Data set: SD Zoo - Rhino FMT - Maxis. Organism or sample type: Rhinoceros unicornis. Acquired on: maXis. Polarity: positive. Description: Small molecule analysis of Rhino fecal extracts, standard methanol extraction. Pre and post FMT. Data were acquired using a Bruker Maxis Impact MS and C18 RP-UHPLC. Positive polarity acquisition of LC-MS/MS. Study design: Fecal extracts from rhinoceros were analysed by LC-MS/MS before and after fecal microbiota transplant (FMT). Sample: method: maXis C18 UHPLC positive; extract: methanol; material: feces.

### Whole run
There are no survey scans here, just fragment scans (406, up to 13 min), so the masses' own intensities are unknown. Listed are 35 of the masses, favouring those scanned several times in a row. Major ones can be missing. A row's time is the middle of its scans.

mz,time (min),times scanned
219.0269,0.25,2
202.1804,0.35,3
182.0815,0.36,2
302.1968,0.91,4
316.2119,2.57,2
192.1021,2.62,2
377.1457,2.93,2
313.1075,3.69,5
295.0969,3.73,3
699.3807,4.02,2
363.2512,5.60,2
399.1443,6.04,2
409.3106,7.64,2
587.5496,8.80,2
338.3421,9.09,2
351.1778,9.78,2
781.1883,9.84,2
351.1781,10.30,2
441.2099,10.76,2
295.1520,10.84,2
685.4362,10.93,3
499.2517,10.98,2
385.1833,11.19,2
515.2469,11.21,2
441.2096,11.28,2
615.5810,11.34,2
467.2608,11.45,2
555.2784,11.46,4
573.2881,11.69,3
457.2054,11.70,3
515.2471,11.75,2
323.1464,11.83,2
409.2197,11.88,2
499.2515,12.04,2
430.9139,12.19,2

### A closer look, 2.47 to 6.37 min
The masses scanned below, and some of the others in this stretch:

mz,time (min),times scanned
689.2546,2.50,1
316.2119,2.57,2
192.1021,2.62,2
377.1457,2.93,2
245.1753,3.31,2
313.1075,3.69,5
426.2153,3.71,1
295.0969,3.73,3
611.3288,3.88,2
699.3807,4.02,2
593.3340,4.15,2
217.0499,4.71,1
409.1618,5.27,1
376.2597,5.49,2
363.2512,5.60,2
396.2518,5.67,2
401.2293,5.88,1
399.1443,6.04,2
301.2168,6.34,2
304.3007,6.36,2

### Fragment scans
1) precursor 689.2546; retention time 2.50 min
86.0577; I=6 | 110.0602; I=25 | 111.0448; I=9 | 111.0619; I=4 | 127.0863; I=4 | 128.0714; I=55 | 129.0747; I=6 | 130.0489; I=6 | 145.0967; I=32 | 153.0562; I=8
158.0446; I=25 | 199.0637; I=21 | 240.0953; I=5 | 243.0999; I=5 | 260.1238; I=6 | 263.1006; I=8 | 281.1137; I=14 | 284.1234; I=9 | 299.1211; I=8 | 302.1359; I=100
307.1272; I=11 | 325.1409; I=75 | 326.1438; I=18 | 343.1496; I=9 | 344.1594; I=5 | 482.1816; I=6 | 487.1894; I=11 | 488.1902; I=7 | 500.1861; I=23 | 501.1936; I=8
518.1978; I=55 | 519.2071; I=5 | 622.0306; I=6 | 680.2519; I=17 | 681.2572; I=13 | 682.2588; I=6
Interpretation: Fragments with one fitting formula: 145.0967 C6H13N2O2+, 128.0714 C6H10NO2+, 111.0448 C6H7O2+. No formula scored well. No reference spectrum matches.

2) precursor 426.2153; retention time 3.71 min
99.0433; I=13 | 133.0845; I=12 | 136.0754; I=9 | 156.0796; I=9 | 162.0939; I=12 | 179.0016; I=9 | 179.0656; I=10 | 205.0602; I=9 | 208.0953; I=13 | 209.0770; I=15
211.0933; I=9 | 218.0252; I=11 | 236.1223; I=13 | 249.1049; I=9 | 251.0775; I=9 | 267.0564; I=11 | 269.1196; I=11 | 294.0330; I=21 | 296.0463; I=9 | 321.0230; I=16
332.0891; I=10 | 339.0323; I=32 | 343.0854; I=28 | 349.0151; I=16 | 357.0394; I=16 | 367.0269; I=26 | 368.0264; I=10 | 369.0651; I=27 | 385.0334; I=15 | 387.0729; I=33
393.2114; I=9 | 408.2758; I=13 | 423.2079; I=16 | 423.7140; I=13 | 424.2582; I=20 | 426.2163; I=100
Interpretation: No formula scored well. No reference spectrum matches.

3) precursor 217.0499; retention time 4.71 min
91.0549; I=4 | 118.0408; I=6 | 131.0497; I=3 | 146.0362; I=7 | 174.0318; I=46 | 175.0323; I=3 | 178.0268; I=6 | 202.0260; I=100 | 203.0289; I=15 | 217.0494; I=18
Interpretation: [M+H]+ of C12H8O4; probably Bergapten, COc1c2ccoc2cc2oc(=O)ccc12 or a near isomer. Confidence 0.74.
Candidates for C12H8O4 [M+H]+, with the chance of each: Bergapten, COc1c2ccoc2cc2oc(=O)ccc12, p=46%; methoxsalen, COc1c2occc2cc2ccc(=O)oc12, p=6%; 4-methoxyfuro[2,3-f]chromen-7-one, COc1cc2oc(=O)ccc2c2occc12, p=6%; something else, p=42%
Assigned peaks: 174.0318 = C10H6O3+•; 202.0260 = C11H6O4+•; 217.0494 = C12H9O4+ precursor

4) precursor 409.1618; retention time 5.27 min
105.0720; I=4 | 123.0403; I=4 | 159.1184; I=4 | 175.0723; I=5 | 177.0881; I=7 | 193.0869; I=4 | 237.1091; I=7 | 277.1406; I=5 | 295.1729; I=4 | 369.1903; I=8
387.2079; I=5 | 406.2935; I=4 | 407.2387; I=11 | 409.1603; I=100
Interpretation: Ion formula probably C22H26NaO6+. This scan alone may not settle the call.

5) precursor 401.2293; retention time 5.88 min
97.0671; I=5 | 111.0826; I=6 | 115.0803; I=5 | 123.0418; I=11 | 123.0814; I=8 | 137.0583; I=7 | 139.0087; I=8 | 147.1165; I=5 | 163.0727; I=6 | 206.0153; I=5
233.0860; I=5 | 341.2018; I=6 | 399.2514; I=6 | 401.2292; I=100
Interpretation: Ion formula probably C22H34NaO5+.

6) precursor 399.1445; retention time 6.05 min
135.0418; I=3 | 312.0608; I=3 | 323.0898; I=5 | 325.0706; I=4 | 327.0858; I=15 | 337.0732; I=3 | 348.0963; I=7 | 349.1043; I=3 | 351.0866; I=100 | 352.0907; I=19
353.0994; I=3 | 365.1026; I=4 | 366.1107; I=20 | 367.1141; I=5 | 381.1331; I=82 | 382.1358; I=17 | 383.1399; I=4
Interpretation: Precursor loses H2O to 381.1331. Candidate ion formulas, none certain: C17H28KO8+, score 0.12. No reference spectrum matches.

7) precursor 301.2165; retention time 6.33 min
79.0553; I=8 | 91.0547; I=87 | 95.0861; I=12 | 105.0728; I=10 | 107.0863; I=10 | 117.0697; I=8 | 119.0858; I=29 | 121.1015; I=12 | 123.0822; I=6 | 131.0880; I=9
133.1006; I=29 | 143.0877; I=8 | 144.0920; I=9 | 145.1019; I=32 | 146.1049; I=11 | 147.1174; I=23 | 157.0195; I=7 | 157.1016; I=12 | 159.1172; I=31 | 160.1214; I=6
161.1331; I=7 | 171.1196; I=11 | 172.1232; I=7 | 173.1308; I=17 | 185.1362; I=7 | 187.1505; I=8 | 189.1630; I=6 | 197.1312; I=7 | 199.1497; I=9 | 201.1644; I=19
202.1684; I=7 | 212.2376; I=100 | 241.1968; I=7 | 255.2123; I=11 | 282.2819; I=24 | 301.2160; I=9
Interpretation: Composition C20H29O2+; not identified further. Confidence 1.00.
Assigned peaks: 79.0553 = C6H7+; 91.0547 = C7H7+; 95.0861 = C7H11+; 107.0863 = C8H11+; 117.0697 = C9H9+; 119.0858 = C9H11+; 121.1015 = C9H13+; 133.1006 = C10H13+; 145.1019 = C11H13+; 147.1174 = C11H15+; 157.1016 = C12H13+; 159.1172 = C12H15+; 161.1331 = C12H17+; 189.1630 = C14H21+; 199.1497 = C15H19+; 201.1644 = C15H21+; 241.1968 = C18H25+; 255.2123 = C19H27+; 301.2160 = C20H29O2+ precursor

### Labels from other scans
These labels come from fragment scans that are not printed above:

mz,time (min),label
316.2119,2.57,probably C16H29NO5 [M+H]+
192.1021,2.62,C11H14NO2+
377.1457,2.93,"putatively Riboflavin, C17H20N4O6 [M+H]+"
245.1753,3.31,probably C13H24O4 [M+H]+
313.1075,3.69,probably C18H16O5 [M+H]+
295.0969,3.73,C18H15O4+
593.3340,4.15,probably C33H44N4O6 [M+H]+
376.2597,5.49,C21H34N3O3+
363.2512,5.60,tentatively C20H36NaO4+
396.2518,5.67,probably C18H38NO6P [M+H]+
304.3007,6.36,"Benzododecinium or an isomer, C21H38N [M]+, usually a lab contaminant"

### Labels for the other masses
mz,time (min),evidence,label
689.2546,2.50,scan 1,unknown
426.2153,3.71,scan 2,unknown
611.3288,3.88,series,"probably a PEG-type polymer or detergent, one of a series with steps of C2H4O"
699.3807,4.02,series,"probably a PEG-type polymer or detergent, one of a series with steps of C2H4O"
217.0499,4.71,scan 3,"likely Bergapten or an isomer, C12H8O4 [M+H]+"
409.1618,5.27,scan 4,tentatively C22H26NaO6+
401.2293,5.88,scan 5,tentatively C22H34NaO5+
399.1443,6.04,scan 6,unknown
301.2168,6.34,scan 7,C20H29O2+